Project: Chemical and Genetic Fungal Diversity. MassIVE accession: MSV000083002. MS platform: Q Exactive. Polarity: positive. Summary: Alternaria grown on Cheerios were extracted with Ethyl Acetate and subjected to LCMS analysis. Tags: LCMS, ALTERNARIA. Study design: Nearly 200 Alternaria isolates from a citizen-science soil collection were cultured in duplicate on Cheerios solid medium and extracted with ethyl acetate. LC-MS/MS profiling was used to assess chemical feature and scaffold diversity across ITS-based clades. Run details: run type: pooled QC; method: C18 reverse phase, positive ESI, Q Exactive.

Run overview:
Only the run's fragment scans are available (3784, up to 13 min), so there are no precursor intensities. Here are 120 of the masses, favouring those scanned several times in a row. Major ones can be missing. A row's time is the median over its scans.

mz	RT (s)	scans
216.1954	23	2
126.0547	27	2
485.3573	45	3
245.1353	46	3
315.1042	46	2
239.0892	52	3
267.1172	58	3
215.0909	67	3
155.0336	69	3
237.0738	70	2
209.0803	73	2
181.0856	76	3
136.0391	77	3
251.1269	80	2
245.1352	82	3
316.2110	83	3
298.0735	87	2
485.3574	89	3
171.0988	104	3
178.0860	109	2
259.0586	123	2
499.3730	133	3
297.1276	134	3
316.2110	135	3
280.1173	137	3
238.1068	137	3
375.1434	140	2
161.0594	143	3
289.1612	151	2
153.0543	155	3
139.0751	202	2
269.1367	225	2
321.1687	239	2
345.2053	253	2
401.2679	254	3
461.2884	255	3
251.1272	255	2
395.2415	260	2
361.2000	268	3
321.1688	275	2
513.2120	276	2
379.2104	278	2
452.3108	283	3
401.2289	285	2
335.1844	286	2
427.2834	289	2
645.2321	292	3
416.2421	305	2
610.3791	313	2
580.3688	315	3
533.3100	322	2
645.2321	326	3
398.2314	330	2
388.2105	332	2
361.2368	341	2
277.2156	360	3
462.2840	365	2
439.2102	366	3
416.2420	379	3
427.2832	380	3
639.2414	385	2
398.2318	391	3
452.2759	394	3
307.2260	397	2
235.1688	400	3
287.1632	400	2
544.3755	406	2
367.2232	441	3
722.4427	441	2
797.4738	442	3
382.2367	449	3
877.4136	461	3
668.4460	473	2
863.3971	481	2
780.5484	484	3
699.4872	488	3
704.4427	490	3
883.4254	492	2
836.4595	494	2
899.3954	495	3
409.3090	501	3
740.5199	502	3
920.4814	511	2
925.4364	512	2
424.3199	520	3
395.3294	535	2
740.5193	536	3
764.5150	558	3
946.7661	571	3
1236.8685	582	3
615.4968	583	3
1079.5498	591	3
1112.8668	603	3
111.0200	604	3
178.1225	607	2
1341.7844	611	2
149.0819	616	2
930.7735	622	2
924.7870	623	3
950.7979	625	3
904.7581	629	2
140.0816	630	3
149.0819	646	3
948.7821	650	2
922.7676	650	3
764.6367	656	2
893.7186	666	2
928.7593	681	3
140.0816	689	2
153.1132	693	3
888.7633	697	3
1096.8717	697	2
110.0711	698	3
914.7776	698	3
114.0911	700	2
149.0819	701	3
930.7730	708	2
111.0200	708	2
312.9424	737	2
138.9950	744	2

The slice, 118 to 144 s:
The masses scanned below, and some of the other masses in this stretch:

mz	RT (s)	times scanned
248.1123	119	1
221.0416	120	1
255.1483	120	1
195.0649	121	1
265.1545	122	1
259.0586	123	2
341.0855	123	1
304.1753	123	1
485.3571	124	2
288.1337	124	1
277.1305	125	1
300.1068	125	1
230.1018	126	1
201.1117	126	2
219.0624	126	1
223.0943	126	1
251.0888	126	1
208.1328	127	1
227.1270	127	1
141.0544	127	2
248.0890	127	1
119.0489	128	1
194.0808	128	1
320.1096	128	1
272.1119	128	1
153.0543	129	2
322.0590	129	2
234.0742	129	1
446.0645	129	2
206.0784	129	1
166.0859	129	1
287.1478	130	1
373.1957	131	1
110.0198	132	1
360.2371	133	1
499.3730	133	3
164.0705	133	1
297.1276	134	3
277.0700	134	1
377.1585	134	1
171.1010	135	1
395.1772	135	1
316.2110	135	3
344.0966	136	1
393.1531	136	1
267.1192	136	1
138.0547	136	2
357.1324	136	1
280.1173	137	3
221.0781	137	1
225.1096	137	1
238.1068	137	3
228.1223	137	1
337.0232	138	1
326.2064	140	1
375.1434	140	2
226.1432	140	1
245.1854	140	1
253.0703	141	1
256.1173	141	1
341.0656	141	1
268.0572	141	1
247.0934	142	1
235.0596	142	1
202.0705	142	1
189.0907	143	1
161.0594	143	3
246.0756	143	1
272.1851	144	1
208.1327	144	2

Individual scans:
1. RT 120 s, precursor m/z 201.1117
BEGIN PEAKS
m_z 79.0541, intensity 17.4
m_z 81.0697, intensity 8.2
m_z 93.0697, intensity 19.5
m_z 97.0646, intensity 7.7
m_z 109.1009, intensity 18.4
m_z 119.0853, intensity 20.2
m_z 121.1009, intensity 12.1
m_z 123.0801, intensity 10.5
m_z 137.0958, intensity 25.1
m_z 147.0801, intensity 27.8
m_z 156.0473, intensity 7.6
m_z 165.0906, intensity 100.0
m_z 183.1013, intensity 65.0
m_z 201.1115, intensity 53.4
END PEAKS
C10H17O4+; most likely C10H16O4 as [M+H]+. No structure assigned.
Fragment ions: 79.0541: C6H7+; 81.0697: C6H9+; 93.0697: C7H9+; 97.0646: C6H9O+; 109.1009: C8H13+ (loss of C2H4O4); 119.0853: C9H11+; 121.1009: C9H13+ (loss of CH4O4); 123.0801: C8H11O+ (loss of C2H6O3); 137.0958: C9H13O+ (loss of CH2O2 + H2O); 147.0801: C10H11O+ (loss of 3 H2O); 165.0906: C10H13O2+ (loss of 2 H2O); 183.1013: C10H15O3+ (loss of H2O); 201.1115: C10H17O4+ precursor

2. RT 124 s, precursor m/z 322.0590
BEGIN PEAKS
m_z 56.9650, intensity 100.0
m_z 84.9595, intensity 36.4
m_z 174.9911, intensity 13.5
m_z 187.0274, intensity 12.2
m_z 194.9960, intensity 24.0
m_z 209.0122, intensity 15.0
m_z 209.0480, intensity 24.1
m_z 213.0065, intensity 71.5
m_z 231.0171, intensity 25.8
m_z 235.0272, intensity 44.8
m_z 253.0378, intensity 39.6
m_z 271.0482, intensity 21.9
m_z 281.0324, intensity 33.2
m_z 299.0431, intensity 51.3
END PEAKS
Reads as calcium adduct ion (CaC13H16NO6+).

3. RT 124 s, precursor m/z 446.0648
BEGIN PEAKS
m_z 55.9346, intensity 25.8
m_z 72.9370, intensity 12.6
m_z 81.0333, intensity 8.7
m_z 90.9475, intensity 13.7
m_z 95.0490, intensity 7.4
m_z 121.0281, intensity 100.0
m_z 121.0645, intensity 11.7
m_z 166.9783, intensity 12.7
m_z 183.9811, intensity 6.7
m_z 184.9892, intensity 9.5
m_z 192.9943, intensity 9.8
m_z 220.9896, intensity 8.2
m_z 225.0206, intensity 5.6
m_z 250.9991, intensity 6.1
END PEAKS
Ranked ion formulas (unconfirmed): C19H16N3O8S+ 0.08. Fragments with one fitting formula: 121.0645 C8H9O+, 95.0490 C6H7O+, 81.0333 C5H5O+.

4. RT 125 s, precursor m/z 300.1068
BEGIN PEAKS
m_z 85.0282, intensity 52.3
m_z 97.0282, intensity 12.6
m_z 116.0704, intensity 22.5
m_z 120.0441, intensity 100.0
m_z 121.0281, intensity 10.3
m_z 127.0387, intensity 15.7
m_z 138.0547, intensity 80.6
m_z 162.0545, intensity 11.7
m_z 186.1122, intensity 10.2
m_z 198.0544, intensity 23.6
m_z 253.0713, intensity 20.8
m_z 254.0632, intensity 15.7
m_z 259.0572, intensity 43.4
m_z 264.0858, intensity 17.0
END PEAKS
C13H18NO7+; most likely C13H17NO7 as [M+H]+. No structure assigned.
Fragment ions: 85.0282: C4H5O2+; 97.0282: C5H5O2+; 116.0704: C5H10NO2+; 120.0441: C7H6NO+; 121.0281: C7H5O2+; 127.0387: C6H7O3+; 138.0547: C7H8NO2+; 162.0545: C9H8NO2+; 186.1122: C9H16NO3+; 198.0544: C12H8NO2+; 264.0858: C13H14NO5+ (loss of 2 H2O)
Candidates for C13H17NO7 [M+H]+, with the chance of each: O=C(O)c1ccccc1NC1OC(CO)C(O)C(O)C1O (0.13); anthraniloyl-O-glucose, Nc1ccccc1C(=O)OC1OC(CO)C(O)C(O)C1O (0.13); something else (0.74)

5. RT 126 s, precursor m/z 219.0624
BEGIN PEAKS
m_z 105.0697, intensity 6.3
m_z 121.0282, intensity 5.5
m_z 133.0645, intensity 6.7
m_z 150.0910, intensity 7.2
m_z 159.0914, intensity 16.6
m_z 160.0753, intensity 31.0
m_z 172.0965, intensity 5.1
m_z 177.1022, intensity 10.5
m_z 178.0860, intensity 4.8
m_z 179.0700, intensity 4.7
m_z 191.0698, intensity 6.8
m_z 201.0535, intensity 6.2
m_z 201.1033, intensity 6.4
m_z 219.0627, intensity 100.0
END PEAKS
Tentative composition C10H12NaO4+.

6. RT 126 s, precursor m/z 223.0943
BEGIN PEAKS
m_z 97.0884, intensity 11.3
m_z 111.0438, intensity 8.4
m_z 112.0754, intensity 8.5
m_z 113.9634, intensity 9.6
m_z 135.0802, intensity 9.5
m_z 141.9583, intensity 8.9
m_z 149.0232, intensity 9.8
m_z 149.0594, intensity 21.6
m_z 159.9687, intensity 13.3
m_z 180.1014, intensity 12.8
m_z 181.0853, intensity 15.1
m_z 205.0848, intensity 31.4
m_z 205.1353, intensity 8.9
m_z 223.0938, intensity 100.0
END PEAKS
Tentative composition C10H16NaO4+. A better scan would help confirm this.

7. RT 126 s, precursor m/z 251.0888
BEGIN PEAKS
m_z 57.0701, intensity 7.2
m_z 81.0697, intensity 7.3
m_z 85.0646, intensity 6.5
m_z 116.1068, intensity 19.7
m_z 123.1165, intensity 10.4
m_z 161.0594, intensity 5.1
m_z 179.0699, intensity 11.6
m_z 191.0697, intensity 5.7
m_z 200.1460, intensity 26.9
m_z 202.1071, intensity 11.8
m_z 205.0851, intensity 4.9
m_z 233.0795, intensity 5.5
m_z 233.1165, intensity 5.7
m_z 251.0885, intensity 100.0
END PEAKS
Tentative composition C11H16NaO5+. A better scan would help confirm this.

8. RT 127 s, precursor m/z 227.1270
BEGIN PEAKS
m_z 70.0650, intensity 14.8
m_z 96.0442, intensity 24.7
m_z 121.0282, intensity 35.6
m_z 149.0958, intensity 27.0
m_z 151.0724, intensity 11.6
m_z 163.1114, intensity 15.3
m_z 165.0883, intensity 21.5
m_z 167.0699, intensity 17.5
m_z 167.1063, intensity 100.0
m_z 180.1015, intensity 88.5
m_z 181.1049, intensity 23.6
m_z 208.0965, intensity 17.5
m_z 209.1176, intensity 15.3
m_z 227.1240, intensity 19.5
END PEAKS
Losses from the precursor: H2O to 209.1176, C2H4O2 to 167.1063, CH2O2 + H2O to 163.1114. Fragments with one fitting formula: 163.1114 C11H15O+, 149.0958 C10H13O+, 70.0650 C4H8N+.

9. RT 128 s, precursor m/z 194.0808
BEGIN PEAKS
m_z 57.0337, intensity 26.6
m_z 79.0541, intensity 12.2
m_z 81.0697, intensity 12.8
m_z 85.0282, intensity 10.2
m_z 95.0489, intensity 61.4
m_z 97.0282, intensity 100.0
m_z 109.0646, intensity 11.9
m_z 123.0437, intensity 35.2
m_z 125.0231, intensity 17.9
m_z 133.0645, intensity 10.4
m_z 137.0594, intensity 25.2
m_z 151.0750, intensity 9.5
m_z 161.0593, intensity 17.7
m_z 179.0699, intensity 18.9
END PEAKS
Tentative composition C10H12NO3+. A better scan would help confirm this.
Fragment ions: 57.0337: C3H5O+; 79.0541: C6H7+; 81.0697: C6H9+; 85.0282: C4H5O2+; 95.0489: C6H7O+ (loss of C4H5NO2); 97.0282: C5H5O2+ (loss of C5H7NO); 109.0646: C7H9O+ (loss of C3H3NO2); 123.0437: C7H7O2+ (loss of C3H5NO); 125.0231: C6H5O3+ (loss of C4H7N); 133.0645: C9H9O+ (loss of CH3NO2); 137.0594: C8H9O2+ (loss of C2H3NO); 151.0750: C9H11O2+ (loss of HNCO)

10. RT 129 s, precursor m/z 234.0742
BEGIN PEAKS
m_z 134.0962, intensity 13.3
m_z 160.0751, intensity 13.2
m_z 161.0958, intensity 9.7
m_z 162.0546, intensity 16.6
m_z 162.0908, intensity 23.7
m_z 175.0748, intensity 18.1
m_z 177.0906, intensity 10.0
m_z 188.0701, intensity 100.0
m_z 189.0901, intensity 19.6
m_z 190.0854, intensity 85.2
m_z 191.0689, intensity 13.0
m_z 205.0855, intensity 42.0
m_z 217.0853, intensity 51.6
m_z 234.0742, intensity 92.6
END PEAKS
Tentative composition C10H13NNaO4+. This spectrum alone may not be enough to confirm it.

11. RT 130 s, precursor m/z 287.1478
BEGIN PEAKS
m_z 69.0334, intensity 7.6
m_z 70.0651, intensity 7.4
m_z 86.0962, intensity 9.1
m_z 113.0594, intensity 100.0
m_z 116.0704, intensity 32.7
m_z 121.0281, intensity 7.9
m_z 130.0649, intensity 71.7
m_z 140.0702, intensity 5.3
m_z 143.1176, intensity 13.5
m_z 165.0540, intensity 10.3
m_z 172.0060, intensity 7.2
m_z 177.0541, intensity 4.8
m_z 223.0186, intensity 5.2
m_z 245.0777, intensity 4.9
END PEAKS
Tentative composition C14H23O6+. Some main peaks are unassigned, so the spectrum may be mixed.

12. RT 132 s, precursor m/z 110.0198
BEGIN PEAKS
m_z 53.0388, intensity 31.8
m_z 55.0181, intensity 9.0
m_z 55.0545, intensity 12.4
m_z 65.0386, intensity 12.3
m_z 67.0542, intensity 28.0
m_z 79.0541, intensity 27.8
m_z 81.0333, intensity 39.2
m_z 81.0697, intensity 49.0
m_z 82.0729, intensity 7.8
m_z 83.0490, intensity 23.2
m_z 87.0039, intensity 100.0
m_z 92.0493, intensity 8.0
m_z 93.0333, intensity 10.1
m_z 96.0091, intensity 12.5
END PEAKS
Fragments with one fitting formula: 65.0386 C5H5+, 55.0181 C3H3O+.

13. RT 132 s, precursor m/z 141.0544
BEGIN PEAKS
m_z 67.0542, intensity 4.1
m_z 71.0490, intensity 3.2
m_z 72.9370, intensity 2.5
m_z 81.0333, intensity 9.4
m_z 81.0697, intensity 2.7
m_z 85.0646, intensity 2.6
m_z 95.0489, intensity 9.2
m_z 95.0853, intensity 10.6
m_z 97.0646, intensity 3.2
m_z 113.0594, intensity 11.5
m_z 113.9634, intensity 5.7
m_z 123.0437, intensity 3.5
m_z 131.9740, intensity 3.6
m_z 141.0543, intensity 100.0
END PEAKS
Tentative composition C7H9O3+.
Fragment ions: 67.0542: C5H7+ (loss of C2H2O3); 71.0490: C4H7O+ (loss of C3H2O2); 81.0333: C5H5O+ (loss of C2H4O2); 85.0646: C5H9O+ (loss of C2O2); 95.0489: C6H7O+ (loss of CH2O2); 97.0646: C6H9O+ (loss of CO2); 113.0594: C6H9O2+ (loss of CO); 123.0437: C7H7O2+ (loss of H2O); 141.0543: C7H9O3+ precursor

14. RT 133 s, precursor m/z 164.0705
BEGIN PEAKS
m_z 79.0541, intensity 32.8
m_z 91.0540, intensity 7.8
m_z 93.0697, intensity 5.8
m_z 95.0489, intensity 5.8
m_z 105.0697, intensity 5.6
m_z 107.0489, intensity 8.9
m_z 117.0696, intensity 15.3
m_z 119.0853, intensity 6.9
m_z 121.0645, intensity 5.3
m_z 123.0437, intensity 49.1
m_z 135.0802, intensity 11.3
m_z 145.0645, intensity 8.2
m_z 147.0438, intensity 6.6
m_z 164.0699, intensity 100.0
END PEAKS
The ion is C9H10NO2+.
Fragment ions: 79.0541: C6H7+ (loss of C3H3NO2); 91.0540: C7H7+ (loss of C2H3NO2); 93.0697: C7H9+ (loss of C2HNO2); 95.0489: C6H7O+ (loss of C3H3NO); 105.0697: C8H9+ (loss of CHNO2); 107.0489: C7H7O+ (loss of C2H3NO); 121.0645: C8H9O+ (loss of HNCO); 123.0437: C7H7O2+ (loss of C2H3N); 147.0438: C9H7O2+ (loss of NH3); 164.0699: C9H10NO2+ precursor

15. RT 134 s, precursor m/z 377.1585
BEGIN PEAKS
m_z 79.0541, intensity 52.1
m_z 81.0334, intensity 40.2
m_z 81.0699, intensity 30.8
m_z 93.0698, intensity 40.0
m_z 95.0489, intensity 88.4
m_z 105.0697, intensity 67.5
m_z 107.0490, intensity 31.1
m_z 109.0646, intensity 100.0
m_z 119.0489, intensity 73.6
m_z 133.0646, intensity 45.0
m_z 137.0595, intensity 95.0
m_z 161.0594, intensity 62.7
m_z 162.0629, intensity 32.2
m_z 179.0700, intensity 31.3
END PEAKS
The ion is C20H25O7+.
Fragment ions: 79.0541: C6H7+; 81.0334: C5H5O+; 81.0699: C6H9+; 93.0698: C7H9+; 95.0489: C6H7O+; 105.0697: C8H9+; 107.0490: C7H7O+; 109.0646: C7H9O+; 119.0489: C8H7O+; 133.0646: C9H9O+; 137.0595: C8H9O2+; 161.0594: C10H9O2+; 179.0700: C10H11O3+

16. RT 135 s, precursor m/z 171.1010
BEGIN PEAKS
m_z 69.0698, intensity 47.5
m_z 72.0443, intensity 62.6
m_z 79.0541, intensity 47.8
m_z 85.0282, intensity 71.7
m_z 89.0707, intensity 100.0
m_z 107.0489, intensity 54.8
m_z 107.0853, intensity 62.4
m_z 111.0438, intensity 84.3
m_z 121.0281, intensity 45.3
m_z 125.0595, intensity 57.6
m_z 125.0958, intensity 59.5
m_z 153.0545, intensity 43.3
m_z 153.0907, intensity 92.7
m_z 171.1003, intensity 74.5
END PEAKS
Losses from the precursor: H2O to 153.0907, CH2O2 to 125.0958, C2H6O to 125.0595, CH2O2 + H2O to 107.0853. Fragments with one fitting formula: 125.0958 C8H13O+, 125.0595 C7H9O2+, 111.0438 C6H7O2+, 107.0853 C8H11+, 85.0282 C4H5O2+, 79.0541 C6H7+, 69.0698 C5H9+.

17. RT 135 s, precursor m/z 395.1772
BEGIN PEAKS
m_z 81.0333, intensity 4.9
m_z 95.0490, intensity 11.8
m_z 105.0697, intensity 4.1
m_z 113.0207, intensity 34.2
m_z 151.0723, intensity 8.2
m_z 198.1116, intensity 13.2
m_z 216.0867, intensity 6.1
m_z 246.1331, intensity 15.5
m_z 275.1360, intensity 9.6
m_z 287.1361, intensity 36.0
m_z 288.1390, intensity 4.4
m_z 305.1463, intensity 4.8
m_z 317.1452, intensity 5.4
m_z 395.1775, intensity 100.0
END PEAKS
Tentative composition C17H28N2NaO7+.
Fragment ions: 81.0333: C5H5O+; 95.0490: C6H7O+; 105.0697: C8H9+; 113.0207: C3H6NaO3+; 151.0723: C7H12NaO2+; 198.1116: C10H16NO3+; 216.0867: C9H14NO5+; 246.1331: C11H20NO5+; 275.1360: C13H20N2NaO3+; 287.1361: C14H20N2NaO3+; 305.1463: C14H22N2NaO4+ (loss of C3H6O3); 317.1452: C14H23NO7+•; 395.1775: C17H28N2NaO7+ precursor

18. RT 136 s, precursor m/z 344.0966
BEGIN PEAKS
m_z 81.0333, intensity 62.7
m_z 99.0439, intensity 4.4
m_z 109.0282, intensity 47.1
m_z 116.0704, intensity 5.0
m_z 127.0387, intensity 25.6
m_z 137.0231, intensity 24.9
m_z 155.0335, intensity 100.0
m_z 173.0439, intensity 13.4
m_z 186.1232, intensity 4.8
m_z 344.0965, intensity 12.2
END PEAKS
The ion is C14H18NO9+.
Fragment ions: 81.0333: C5H5O+; 99.0439: C5H7O2+; 109.0282: C6H5O2+; 127.0387: C6H7O3+; 137.0231: C7H5O3+; 155.0335: C7H7O4+; 173.0439: C7H9O5+; 344.0965: C14H18NO9+ precursor

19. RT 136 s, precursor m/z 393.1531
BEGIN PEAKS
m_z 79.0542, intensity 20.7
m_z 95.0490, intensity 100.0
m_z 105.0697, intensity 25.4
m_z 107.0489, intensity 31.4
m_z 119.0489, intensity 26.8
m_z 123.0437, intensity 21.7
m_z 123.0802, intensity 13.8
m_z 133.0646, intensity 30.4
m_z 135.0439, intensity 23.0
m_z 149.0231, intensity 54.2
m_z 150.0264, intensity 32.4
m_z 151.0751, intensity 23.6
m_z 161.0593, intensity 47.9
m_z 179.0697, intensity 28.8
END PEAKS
Tentative composition C20H25O8+.
Fragment ions: 79.0542: C6H7+; 95.0490: C6H7O+; 105.0697: C8H9+; 107.0489: C7H7O+; 119.0489: C8H7O+; 123.0437: C7H7O2+; 123.0802: C8H11O+; 133.0646: C9H9O+; 135.0439: C8H7O2+; 149.0231: C8H5O3+; 151.0751: C9H11O2+; 161.0593: C10H9O2+; 179.0697: C10H11O3+
Candidates, with the chance of each: Vermiculine, CC(=O)CC1CCC(=O)C=CC(=O)OC(CC(C)=O)CCC(=O)C=CC(=O)O1 as [M+H]+ (0.19); Diplopyrone, CC(O)C1C=CC2OC(=O)C=CC2O1 as [2M+H]+ (0.10); Diplobifuranylone D, CC(O)C1C=CC(C2C=CC(=O)O2)O1 as [2M+H]+ (0.03); something else (0.68)

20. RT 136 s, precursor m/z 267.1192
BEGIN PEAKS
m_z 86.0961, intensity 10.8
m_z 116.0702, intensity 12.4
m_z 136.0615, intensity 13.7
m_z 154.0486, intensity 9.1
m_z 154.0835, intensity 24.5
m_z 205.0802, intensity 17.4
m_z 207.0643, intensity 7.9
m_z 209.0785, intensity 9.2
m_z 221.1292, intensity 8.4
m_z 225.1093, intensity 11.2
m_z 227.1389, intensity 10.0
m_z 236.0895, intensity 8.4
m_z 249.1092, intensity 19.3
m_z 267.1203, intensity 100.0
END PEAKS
Losses from the precursor: H2O to 249.1092, C2H2O to 225.1093. Fragments with one fitting formula: 136.0615 C5H6N5+, 116.0702 C5H10NO2+.

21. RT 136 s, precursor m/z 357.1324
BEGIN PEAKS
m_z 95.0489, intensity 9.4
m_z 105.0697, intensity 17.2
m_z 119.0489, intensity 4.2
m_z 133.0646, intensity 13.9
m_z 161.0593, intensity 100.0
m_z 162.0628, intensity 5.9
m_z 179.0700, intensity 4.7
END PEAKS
The ion is C20H21O6+.
Fragment ions: 95.0489: C6H7O+; 105.0697: C8H9+; 119.0489: C8H7O+; 133.0646: C9H9O+; 161.0593: C10H9O2+; 179.0700: C10H11O3+

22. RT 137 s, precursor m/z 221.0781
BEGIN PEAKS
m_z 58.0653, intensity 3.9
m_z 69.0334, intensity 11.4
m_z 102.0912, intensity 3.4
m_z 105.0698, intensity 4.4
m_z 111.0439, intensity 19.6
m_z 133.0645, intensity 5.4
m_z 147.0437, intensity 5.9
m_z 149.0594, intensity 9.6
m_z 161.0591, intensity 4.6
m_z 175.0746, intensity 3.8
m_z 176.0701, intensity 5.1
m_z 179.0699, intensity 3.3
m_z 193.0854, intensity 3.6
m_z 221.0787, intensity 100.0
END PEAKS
The ion is C10H14NaO4+. A better scan would help confirm this.
Fragment ions: 69.0334: C4H5O+; 105.0698: C8H9+; 111.0439: C6H7O2+; 133.0645: C9H9O+; 147.0437: C9H7O2+; 149.0594: C9H9O2+; 161.0591: C10H9O2+; 179.0699: C10H11O3+; 221.0787: C10H14NaO4+ precursor

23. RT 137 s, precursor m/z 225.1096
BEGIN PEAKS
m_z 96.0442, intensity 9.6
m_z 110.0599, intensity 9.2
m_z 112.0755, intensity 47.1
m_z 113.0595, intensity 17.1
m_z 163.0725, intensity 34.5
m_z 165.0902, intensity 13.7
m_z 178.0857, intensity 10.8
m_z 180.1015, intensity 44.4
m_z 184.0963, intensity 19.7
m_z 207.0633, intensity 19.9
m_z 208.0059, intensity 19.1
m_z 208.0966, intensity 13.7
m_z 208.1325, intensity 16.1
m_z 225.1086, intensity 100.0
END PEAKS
Fragments with one fitting formula: 113.0595 C6H9O2+.

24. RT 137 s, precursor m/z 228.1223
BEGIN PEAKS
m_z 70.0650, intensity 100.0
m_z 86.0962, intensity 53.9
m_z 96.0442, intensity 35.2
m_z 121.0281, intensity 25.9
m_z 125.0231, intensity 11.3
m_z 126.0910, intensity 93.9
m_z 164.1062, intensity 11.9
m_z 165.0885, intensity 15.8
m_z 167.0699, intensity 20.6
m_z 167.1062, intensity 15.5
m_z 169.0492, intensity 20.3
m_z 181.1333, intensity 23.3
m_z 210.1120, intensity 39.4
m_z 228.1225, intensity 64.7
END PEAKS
The ion is C11H18NO4+.
Fragment ions: 70.0650: C4H8N+; 86.0962: C5H12N+; 96.0442: C5H6NO+; 121.0281: C7H5O2+; 125.0231: C6H5O3+; 126.0910: C7H12NO+; 164.1062: C10H14NO+ (loss of CH2O2 + H2O); 167.0699: C9H11O3+ (loss of C2H7NO); 167.1062: C10H15O2+ (loss of CH3NO2); 169.0492: C8H9O4+ (loss of C3H9N); 210.1120: C11H16NO3+ (loss of H2O); 228.1225: C11H18NO4+ precursor

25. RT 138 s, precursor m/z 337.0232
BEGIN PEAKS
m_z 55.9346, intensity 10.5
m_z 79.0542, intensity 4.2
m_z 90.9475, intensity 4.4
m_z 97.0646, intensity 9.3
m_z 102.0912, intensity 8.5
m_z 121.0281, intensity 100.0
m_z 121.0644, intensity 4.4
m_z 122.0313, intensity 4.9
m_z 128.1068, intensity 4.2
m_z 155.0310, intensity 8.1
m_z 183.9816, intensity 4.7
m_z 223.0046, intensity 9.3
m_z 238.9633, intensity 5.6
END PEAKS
Ranked ion formulas (unconfirmed): C12H9N4O6S+ 0.13. Fragments with one fitting formula: 102.0912 C5H12NO+, 97.0646 C6H9O+.

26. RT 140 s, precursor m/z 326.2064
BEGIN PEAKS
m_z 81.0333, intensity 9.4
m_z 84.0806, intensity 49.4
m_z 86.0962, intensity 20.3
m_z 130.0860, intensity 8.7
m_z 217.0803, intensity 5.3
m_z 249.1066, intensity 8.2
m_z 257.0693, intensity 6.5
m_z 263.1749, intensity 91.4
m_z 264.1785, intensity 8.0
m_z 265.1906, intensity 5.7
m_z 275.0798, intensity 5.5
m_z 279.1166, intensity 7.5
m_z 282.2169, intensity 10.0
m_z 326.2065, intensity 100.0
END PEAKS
The ion is C16H28N3O4+. Class: Carboxylic acids and derivatives.
Fragment ions: 81.0333: C5H5O+; 84.0806: C5H10N+; 86.0962: C5H12N+; 130.0860: C6H12NO2+; 263.1749: C15H23N2O2+ (loss of CH5NO2); 265.1906: C15H25N2O2+ (loss of CH3NO2); 282.2169: C15H28N3O2+ (loss of CO2); 326.2065: C16H28N3O4+ precursor

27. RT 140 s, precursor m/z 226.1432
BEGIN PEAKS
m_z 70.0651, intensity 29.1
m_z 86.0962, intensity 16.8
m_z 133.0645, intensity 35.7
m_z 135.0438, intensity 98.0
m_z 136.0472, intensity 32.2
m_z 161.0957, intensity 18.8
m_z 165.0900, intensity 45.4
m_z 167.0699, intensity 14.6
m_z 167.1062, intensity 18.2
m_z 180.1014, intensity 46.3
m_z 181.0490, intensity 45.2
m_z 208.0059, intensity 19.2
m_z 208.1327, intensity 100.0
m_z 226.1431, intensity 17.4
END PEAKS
The ion is C12H20NO3+.
Fragment ions: 70.0651: C4H8N+; 86.0962: C5H12N+; 133.0645: C9H9O+; 161.0957: C11H13O+; 165.0900: C10H13O2+ (loss of C2H7NO); 167.0699: C9H11O3+ (loss of C3H9N); 167.1062: C10H15O2+ (loss of C2H5NO); 180.1014: C10H14NO2+ (loss of C2H6O); 208.1327: C12H18NO2+ (loss of H2O); 226.1431: C12H20NO3+ precursor

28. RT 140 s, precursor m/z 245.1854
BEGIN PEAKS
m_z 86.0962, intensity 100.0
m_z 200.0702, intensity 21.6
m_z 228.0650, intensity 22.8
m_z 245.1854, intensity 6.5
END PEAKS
C12H25N2O3+; most likely C12H24N2O3 as [M+H]+. No structure assigned. Class: Carboxylic acids and derivatives.
Fragment ions: 86.0962: C5H12N+; 245.1854: C12H25N2O3+ precursor
Candidates for C12H24N2O3 [M+H]+, with the chance of each: Isoleucylisoleucine, CCC(C)C(N)C(=O)NC(C(=O)O)C(C)CC (0.06); Leucylleucine, CC(C)CC(N)C(=O)NC(CC(C)C)C(=O)O (0.05); H-Leu-Ile-OH, CCC(C)C(NC(=O)C(N)CC(C)C)C(=O)O (0.05); H-Ile-Leu-OH, CCC(C)C(N)C(=O)NC(CC(C)C)C(=O)O (0.04); something else (0.80)

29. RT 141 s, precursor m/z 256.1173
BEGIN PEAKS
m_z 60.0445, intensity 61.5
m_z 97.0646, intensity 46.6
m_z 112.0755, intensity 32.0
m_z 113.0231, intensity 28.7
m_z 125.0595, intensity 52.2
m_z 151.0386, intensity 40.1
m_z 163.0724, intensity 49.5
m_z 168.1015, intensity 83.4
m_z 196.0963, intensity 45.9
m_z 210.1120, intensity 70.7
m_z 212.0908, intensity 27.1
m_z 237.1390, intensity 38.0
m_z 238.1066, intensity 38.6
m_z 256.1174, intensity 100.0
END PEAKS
The ion is C12H18NO5+.
Fragment ions: 60.0445: C2H6NO+; 97.0646: C6H9O+; 112.0755: C6H10NO+; 113.0231: C5H5O3+; 125.0595: C7H9O2+; 151.0386: C8H7O3+; 168.1015: C9H14NO2+ (loss of C3H4O3); 196.0963: C10H14NO3+ (loss of C2H4O2); 210.1120: C11H16NO3+ (loss of CH2O2); 212.0908: C10H14NO4+ (loss of C2H4O); 238.1066: C12H16NO4+ (loss of H2O); 256.1174: C12H18NO5+ precursor
Candidates for C12H17NO5 [M+H]+, with the chance of each: Rubrobramide, CC(C)CC12NC(=O)C3(O)C(=O)CC(C)(OC13)O2 (0.10); something else (0.90)

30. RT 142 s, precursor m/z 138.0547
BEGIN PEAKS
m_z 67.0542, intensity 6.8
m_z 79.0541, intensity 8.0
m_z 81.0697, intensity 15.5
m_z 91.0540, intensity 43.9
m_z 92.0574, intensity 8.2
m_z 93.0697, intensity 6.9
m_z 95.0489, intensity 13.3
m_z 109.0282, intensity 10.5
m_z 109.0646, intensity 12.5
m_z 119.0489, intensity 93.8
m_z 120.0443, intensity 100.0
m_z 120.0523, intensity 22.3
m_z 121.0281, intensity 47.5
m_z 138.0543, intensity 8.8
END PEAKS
The ion is C7H8NO2+.

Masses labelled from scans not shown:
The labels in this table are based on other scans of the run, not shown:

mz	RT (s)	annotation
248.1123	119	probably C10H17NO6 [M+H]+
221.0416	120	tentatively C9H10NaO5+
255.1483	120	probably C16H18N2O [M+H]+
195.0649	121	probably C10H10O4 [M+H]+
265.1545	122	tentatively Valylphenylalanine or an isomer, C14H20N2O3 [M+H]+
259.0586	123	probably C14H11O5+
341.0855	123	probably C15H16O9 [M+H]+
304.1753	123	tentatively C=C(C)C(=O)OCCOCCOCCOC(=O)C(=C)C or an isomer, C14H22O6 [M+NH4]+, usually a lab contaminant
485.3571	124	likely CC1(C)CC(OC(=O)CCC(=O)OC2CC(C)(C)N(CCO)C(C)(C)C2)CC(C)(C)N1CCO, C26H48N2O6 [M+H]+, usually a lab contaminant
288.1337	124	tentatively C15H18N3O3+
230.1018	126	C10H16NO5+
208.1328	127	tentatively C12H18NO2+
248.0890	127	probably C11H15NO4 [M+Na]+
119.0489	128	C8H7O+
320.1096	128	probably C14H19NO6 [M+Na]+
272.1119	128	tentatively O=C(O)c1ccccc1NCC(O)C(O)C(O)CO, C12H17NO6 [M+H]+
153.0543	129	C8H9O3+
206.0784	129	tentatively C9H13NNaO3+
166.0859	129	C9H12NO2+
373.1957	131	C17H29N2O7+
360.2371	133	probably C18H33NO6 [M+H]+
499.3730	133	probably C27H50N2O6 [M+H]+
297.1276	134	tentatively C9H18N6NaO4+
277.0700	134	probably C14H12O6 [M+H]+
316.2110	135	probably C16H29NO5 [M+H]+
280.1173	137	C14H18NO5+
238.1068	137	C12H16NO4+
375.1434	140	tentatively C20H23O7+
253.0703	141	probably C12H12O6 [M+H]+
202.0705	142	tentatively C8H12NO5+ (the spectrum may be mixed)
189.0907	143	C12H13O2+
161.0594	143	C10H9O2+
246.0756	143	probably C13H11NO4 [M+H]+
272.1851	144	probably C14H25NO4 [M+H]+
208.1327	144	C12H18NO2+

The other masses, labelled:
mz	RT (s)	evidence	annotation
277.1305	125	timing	probably [M+Na]+ of the molecule that gives 255.1483 (C16H18N2O)
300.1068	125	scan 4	probably C13H17NO7 [M+H]+
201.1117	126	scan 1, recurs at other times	probably C10H16O4 [M+H]+ (perhaps background, or a peak's tail)
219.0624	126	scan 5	tentatively C10H12NaO4+
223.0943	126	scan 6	tentatively C10H16NaO4+
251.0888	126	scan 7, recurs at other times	tentatively C11H16NaO5+ (perhaps background, or a peak's tail)
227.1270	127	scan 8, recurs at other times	no label (perhaps background, or a peak's tail)
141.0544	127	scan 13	tentatively C7H9O3+
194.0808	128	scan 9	tentatively C10H12NO3+
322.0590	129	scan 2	probably a calcium adduct ion
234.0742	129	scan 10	tentatively C10H13NNaO4+
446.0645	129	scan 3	no label
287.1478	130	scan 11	tentatively C14H23O6+ (the spectrum may be mixed)
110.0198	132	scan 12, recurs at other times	no label (perhaps background, or a peak's tail)
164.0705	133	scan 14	C9H10NO2+
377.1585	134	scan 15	C20H25O7+
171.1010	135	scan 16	no label
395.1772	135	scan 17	tentatively C17H28N2NaO7+
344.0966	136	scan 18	C14H18NO9+
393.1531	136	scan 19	tentatively C20H25O8+
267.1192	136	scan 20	no label
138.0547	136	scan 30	probably C7H8NO2+
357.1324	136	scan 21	C20H21O6+
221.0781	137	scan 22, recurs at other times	probably C10H14NaO4+ (perhaps background, or a peak's tail)
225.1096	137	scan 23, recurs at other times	no label (perhaps background, or a peak's tail)
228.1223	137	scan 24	C11H18NO4+
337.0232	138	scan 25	no label
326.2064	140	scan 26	C16H28N3O4+
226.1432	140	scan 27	C12H20NO3+
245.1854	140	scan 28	probably C12H24N2O3 [M+H]+
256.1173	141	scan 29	C12H18NO5+
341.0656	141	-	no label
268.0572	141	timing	probably [M+Na]+ of the molecule that gives 246.0756 (C13H11NO4)
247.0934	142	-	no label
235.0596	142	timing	probably [M+H-H2O]+ of the molecule that gives 253.0703 (C12H12O6)

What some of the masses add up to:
- At 120 s, 2 masses probably come from one molecule, C16H18N2O: 255.1483 [M+H]+ and 277.1305 [M+Na]+.
- At 141 s, 2 masses probably come from one molecule, C12H12O6: 253.0703 [M+H]+ and 235.0596 [M+H-H2O]+.
- At 143 s, 2 masses probably come from one molecule, C13H11NO4: 246.0756 [M+H]+ and 268.0572 [M+Na]+.